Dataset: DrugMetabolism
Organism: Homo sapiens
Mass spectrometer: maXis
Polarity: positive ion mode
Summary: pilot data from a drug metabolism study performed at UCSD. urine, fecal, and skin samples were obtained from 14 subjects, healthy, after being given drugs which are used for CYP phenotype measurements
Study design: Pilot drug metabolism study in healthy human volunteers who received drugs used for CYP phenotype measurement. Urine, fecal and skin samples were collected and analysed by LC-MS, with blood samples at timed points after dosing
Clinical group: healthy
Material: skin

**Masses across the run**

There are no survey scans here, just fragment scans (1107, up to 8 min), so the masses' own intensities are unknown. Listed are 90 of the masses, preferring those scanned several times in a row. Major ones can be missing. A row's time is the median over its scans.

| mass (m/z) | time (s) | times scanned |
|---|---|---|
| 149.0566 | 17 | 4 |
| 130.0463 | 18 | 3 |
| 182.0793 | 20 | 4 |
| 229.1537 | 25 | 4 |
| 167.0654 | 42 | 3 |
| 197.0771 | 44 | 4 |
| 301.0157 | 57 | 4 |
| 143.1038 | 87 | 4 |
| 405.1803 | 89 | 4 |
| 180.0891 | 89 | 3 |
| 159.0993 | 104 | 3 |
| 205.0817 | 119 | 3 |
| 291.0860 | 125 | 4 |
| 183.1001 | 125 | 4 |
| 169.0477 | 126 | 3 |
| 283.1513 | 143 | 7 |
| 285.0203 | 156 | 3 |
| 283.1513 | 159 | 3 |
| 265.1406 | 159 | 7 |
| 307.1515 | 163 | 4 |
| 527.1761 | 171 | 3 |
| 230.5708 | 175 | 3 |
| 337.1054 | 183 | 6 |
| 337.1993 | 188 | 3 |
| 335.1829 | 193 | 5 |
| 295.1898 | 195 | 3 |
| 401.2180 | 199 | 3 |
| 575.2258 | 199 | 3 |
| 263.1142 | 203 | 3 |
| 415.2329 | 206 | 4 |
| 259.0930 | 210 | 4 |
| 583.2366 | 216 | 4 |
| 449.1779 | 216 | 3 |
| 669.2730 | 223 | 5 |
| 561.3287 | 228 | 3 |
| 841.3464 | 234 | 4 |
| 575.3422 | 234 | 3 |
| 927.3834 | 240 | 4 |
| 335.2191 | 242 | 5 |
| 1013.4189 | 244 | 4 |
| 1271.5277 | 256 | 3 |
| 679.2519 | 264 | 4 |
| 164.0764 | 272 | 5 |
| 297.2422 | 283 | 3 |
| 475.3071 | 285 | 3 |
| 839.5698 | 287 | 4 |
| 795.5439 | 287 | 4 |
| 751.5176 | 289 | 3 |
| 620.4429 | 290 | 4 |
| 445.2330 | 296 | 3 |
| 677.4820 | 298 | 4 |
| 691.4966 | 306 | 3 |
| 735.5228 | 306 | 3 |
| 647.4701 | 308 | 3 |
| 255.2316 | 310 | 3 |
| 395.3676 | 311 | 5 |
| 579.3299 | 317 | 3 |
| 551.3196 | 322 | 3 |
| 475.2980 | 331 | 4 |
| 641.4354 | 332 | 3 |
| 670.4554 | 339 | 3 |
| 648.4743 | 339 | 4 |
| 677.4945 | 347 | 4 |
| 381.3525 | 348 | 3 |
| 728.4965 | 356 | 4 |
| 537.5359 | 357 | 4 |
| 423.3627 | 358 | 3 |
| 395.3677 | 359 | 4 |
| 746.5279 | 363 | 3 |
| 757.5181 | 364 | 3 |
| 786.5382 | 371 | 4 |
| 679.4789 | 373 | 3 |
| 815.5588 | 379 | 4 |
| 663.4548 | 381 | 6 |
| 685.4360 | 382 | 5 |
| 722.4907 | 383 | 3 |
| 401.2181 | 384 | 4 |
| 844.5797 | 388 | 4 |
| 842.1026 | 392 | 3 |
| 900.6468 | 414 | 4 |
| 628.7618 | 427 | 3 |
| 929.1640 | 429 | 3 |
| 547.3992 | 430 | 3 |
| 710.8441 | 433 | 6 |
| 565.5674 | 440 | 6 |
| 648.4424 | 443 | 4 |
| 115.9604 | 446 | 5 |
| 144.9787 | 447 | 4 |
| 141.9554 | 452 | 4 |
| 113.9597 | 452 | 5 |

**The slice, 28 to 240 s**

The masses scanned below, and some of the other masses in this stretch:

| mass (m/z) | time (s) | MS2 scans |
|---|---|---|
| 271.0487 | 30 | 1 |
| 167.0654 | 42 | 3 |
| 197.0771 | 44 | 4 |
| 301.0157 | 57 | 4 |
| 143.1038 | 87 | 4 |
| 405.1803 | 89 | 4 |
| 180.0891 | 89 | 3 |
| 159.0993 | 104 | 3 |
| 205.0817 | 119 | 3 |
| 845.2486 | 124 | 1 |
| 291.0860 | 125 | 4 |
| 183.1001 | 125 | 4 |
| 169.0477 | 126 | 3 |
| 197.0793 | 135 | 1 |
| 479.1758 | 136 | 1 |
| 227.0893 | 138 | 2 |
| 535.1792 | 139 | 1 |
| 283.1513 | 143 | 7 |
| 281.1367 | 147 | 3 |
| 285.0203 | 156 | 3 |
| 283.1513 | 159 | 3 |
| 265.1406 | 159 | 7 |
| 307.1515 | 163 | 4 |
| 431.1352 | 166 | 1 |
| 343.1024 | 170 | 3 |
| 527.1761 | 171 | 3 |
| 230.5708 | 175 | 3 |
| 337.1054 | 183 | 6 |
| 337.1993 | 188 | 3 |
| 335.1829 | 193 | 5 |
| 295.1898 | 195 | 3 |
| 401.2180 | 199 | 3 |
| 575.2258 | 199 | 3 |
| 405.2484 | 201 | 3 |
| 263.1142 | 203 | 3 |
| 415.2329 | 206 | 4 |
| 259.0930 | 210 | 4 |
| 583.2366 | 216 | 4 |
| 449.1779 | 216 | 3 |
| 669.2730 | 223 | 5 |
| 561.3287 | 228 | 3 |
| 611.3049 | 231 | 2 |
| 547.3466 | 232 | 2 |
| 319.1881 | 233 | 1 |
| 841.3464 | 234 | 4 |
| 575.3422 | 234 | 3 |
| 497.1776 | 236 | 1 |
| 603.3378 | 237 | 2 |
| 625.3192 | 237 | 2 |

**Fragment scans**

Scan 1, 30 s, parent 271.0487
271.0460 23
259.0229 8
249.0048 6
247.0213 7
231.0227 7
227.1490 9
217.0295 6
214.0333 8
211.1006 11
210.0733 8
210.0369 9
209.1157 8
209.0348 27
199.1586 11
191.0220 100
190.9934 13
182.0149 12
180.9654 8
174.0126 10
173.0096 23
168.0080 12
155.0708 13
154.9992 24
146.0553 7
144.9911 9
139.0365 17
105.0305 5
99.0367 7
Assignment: Formula candidates: C9H11N4O4S+ 0.20. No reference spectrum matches.

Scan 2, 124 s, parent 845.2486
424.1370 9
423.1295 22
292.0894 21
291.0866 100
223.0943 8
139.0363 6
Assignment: The ion is C40H45O20+.
Fragment ions:
- 223.0943 C12H15O4+
- 291.0866 C15H15O6+

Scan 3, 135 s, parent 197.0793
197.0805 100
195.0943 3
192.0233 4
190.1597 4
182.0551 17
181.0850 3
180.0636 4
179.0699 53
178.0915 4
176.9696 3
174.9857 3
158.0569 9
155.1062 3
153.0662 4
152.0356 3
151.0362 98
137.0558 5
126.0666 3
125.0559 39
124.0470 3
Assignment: The ion is C10H13O4+. This scan alone may not settle the call.

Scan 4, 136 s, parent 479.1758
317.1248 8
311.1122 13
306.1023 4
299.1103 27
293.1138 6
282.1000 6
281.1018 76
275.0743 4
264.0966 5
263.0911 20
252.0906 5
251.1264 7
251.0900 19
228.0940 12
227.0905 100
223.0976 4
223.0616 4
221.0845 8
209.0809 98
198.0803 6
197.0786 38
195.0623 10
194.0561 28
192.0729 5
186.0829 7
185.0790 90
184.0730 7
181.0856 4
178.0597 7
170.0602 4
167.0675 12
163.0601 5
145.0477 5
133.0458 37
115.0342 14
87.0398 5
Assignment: Level 3: C20H30O13 | [M+H]+ | Kelampayoside A or isomer | COc1cc(OC2OC(COC3OCC(O)(CO)C3O)C(O)C(O)C2O)cc(OC)c1OC Ambiguous: 2-[(3,4,5-trihydroxyoxan-2-yl)oxymethyl]-6-(3,4,5-trimethoxyphenoxy)oxane-3,4,5-triol (COc1cc(OC2OC(COC3OCC(O)C(O)C3O)C(O)C(O)C2O)cc(OC)c1OC) fits too.
Fragment ions:
- 181.0856 C10H13O3+
- 185.0790 C9H13O4+
- 197.0786 C10H13O4+
- 209.0809 C11H13O4+
- 223.0976 C12H15O4+
- 227.0905 C11H15O5+
- 251.0900 C13H15O5+
- 263.0911 C14H15O5+
- 281.1018 C14H17O6+ (loss of C6H14O7)
- 299.1103 C14H19O7+ (loss of C6H12O6)
- 311.1122 C15H19O7+ (loss of C5H12O6)

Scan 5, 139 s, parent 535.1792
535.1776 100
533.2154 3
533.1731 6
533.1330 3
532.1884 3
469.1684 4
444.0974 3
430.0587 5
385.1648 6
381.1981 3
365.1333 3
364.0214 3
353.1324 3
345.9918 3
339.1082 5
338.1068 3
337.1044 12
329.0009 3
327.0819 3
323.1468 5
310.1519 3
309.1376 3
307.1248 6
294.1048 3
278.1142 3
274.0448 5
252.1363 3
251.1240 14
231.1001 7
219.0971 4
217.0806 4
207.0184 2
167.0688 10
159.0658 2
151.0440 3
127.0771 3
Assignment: Best ion formula, uncertain: C26H31O12+. This ion alone may not settle the call.
Fragment ions:
- 159.0658 C7H11O4+
- 167.0688 C9H11O3+
- 231.1001 C14H15O3+
- 251.1240 C14H19O4+
- 323.1468 C17H23O6+
- 327.0819 C18H15O6+
- 337.1044 C20H17O5+ (loss of C6H14O7)
- 339.1082 C16H19O8+ (loss of C10H12O4)
- 365.1333 C22H21O5+ (loss of C4H10O7)
- 469.1684 C22H29O11+ (loss of C4H2O)

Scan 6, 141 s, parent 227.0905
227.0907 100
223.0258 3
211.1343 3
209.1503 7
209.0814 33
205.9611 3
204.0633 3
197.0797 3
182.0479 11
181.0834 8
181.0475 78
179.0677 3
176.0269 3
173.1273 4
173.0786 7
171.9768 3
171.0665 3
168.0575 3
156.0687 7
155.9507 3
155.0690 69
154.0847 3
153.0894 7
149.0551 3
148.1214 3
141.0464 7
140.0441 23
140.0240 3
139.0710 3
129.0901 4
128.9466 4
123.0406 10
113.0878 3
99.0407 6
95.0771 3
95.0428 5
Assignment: Likely formula C11H14O5 ([M+H]+, ion C11H15O5+).
Candidates for C11H14O5 [M+H]+, with the chance of each:
- COc1cc(C(=O)CCO)cc(OC)c1O, p=0.33
- 3-hydroxy-1-(2-hydroxy-4,5-dimethoxyphenyl)propan-1-one, COc1cc(O)c(C(=O)CCO)cc1OC, p=0.15
- 3-hydroxy-1-(3-hydroxy-4,5-dimethoxyphenyl)propan-1-one, COc1cc(C(=O)CCO)cc(O)c1OC, p=0.06
- 3-hydroxy-1-(2-hydroxy-4,6-dimethoxyphenyl)propan-1-one, COc1cc(O)c(C(=O)CCO)c(OC)c1, p=0.03
- not listed, p=0.43
Fragment ions:
- 129.0901 C7H13O2+ (loss of C4H2O3)
- 153.0894 C9H13O2+ (loss of C2H2O3)
- 155.0690 C8H11O3+ (loss of C3H4O2)
- 173.0786 C8H13O4+ (loss of C3H2O)
- 181.0475 C9H9O4+ (loss of C2H6O)
- 181.0834 C10H13O3+ (loss of CH2O2)
- 209.0814 C11H13O4+ (loss of H2O)
- 227.0907 precursor

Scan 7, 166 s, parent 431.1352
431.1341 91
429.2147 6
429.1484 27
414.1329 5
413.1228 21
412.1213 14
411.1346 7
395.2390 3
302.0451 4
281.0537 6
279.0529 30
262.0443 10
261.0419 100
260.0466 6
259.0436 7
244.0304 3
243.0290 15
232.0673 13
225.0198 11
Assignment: Formula C18H16F2N8O3 ([M+H]+), rings plus double bonds: 14. No structure assigned.
Fragment ions:
- 232.0673 C12H8F2N3+ (loss of C6H9N5O3)
- 411.1346 C18H16FN8O3+ (loss of HF)
- 413.1228 C18H15F2N8O2+ (loss of H2O)
- 431.1341 precursor

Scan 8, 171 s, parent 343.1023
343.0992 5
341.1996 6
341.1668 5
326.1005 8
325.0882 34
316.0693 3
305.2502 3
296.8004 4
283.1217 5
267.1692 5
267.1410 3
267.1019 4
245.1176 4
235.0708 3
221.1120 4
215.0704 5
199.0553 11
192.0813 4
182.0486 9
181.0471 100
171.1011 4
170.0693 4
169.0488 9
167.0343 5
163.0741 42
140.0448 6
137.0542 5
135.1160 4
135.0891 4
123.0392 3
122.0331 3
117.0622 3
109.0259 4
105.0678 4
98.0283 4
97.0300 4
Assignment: The ion is C15H19O9+.
Fragment ions:
- 163.0741 C10H11O2+ (loss of C5H8O7)
- 167.0343 C8H7O4+ (loss of C7H12O5)
- 169.0488 C8H9O4+ (loss of C7H10O5)
- 171.1011 C9H15O3+ (loss of C6H4O6)
- 181.0471 C9H9O4+ (loss of C6H10O5)
- 215.0704 C13H11O3+
- 325.0882 C15H17O8+ (loss of H2O)
- 343.0992 precursor

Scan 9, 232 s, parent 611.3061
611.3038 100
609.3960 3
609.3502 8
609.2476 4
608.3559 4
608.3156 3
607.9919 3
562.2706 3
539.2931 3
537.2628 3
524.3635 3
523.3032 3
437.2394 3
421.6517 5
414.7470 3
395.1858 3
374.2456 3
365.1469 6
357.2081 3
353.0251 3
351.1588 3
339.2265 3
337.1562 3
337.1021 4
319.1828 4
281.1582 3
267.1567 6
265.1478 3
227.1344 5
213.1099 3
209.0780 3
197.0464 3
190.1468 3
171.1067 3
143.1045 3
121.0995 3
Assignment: The ion is C29H48NaO12+. This ion alone may not settle the call.

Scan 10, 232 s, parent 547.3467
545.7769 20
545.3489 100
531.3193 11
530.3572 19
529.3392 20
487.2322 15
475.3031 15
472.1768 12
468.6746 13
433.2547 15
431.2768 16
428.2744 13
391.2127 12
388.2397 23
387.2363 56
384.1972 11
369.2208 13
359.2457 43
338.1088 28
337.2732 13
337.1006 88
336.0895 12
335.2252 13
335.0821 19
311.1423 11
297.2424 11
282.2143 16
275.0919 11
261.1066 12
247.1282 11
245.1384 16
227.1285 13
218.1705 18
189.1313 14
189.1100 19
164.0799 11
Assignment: Best ion formula, uncertain: C28H51O10+. This scan alone may not settle the call.

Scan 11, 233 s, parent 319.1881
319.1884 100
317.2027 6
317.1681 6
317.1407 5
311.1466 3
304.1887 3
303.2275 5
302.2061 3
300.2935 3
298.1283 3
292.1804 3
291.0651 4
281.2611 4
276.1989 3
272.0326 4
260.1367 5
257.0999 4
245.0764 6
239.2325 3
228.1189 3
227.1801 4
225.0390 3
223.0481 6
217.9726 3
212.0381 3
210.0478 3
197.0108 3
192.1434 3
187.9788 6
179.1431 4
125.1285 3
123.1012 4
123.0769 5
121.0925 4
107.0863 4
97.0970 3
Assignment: Best ion formula, uncertain: C19H27O4+. Possibly formed in the source.

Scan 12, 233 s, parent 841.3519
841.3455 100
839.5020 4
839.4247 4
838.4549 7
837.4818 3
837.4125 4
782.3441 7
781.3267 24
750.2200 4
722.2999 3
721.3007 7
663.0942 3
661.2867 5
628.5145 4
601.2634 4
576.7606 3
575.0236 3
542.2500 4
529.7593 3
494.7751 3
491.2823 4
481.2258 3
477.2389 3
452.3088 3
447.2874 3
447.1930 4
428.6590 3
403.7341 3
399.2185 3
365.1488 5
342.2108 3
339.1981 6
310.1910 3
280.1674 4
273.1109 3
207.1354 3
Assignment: Precursor loses C2H4O2 to 781.3267, C6H12O6 to 661.2867. No confident formula. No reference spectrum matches.

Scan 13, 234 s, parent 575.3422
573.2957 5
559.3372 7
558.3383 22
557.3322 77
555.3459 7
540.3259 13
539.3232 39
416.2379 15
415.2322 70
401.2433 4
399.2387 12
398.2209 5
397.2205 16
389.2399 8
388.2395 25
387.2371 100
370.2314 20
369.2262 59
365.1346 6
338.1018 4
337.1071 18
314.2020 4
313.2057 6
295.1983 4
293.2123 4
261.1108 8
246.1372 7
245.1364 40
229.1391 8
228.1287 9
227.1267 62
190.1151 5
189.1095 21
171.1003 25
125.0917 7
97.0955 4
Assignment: Best ion formula, uncertain: C29H51O11+.
Fragment ions:
- 171.1003 C9H15O3+
- 189.1095 C9H17O4+
- 227.1267 C12H19O4+
- 245.1364 C12H21O5+
- 261.1108 C15H17O4+
- 369.2262 C20H33O6+
- 387.2371 C20H35O7+ (loss of C9H16O4)
- 397.2205 C21H33O7+ (loss of C8H18O4)
- 399.2387 C21H35O7+ (loss of C8H16O4)
- 415.2322 C21H35O8+ (loss of C8H16O3)
- 539.3232 C29H47O9+ (loss of 2 H2O)
- 557.3322 C29H49O10+ (loss of H2O)

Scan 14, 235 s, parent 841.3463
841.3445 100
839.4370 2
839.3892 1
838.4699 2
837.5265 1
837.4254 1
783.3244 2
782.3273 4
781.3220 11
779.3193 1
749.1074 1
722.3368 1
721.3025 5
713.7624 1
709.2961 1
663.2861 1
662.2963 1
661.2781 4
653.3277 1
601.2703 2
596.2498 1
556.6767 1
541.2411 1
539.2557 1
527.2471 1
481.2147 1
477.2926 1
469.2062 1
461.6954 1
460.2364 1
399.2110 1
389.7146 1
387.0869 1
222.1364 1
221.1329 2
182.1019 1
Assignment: Precursor loses C2H4O2 to 781.3220, C6H12O6 to 661.2781. No confident formula. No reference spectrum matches.

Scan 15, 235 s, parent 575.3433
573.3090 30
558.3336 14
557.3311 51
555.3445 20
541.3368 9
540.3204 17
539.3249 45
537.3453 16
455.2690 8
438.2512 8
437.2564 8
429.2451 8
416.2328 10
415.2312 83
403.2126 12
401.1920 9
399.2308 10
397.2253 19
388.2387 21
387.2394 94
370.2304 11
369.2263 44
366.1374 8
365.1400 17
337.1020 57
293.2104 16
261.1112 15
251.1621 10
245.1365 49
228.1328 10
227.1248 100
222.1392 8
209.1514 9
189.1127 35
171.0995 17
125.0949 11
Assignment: Best ion formula, uncertain: C29H51O11+.
Fragment ions:
- 125.0949 C8H13O+
- 171.0995 C9H15O3+
- 189.1127 C9H17O4+
- 209.1514 C13H21O2+
- 227.1248 C12H19O4+
- 245.1365 C12H21O5+
- 251.1621 C15H23O3+
- 261.1112 C15H17O4+
- 293.2104 C18H29O3+
- 365.1400 C15H25O10+
- 369.2263 C20H33O6+
- 387.2394 C20H35O7+ (loss of C9H16O4)
- 403.2126 C16H35O11+ (loss of C13H16)
- 415.2312 C21H35O8+ (loss of C8H16O3)
- 429.2451 C22H37O8+ (loss of C7H14O3)
- 557.3311 C29H49O10+ (loss of H2O)

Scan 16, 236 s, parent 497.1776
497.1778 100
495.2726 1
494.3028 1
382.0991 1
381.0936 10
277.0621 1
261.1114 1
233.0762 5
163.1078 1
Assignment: Likely formula C25H30O9 ([M+Na]+, ion C25H30NaO9+).
Fragment ions:
- 163.1078 C9H16NaO+
- 233.0762 C11H14NaO4+
- 381.0936 C19H18NaO7+ (loss of C6H12O2)
- 497.1778 precursor

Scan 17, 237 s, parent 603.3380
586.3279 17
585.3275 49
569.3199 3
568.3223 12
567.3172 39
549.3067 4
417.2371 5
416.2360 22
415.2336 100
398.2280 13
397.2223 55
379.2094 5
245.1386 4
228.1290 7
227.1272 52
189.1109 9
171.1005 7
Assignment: Best ion formula, uncertain: C30H51O12+.
Fragment ions:
- 171.1005 C9H15O3+
- 189.1109 C9H17O4+
- 227.1272 C12H19O4+
- 245.1386 C12H21O5+
- 379.2094 C21H31O6+
- 397.2223 C21H33O7+
- 415.2336 C21H35O8+ (loss of C9H16O4)
- 567.3172 C30H47O10+ (loss of 2 H2O)
- 585.3275 C30H49O11+ (loss of H2O)

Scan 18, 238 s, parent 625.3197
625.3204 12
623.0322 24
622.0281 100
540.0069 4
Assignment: Best ion formula, uncertain: C30H50NaO12+. This ion alone may not settle the call. Some main peaks are unassigned, so the spectrum may be mixed.

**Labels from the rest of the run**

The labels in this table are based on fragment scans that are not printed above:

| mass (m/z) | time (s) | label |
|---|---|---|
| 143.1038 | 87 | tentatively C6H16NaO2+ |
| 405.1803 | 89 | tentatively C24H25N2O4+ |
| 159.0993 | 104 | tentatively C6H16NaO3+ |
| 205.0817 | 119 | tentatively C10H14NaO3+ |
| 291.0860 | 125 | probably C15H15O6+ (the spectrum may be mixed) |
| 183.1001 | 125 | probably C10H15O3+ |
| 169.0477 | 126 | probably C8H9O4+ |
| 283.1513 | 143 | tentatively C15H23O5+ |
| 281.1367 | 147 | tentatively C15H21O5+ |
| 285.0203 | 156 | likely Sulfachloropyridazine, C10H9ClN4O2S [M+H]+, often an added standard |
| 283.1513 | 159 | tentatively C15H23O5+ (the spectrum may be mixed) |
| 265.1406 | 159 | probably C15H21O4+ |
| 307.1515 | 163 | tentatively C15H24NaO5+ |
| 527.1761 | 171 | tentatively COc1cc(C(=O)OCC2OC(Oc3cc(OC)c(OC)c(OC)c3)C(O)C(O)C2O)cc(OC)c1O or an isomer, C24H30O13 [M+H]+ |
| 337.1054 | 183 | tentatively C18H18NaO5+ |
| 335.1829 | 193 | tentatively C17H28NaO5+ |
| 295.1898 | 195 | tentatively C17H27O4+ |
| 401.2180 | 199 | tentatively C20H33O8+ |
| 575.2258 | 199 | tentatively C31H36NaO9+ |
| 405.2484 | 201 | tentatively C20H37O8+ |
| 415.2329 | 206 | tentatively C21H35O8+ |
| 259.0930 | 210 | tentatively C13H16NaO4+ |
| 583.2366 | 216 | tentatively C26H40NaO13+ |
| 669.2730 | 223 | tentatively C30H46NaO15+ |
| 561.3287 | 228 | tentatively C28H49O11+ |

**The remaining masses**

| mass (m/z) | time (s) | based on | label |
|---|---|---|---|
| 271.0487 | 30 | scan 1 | unknown |
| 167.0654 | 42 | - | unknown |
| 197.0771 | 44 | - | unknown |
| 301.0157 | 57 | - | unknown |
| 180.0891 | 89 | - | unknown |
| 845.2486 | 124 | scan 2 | C40H45O20+ |
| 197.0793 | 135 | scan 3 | probably C10H13O4+ |
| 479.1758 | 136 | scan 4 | tentatively Kelampayoside A or an isomer, C20H30O13 [M+H]+ |
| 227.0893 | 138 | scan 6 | probably C11H14O5 [M+H]+ |
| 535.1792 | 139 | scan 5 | tentatively C26H31O12+ |
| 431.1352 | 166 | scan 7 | probably C18H16F2N8O3 [M+H]+ |
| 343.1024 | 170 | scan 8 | C15H19O9+ |
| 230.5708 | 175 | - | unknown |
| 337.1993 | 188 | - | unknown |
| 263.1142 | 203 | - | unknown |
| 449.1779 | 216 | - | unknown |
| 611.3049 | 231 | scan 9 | probably C29H48NaO12+ |
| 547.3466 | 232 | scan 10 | tentatively C28H51O10+ |
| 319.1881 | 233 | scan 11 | tentatively C19H27O4+ |
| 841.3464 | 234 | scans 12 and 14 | unknown |
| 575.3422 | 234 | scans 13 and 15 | tentatively C29H51O11+ |
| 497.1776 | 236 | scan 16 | probably C25H30O9 [M+Na]+ |
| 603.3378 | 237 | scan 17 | tentatively C30H51O12+ |
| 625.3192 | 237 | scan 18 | tentatively C30H50NaO12+ (the spectrum may be mixed) |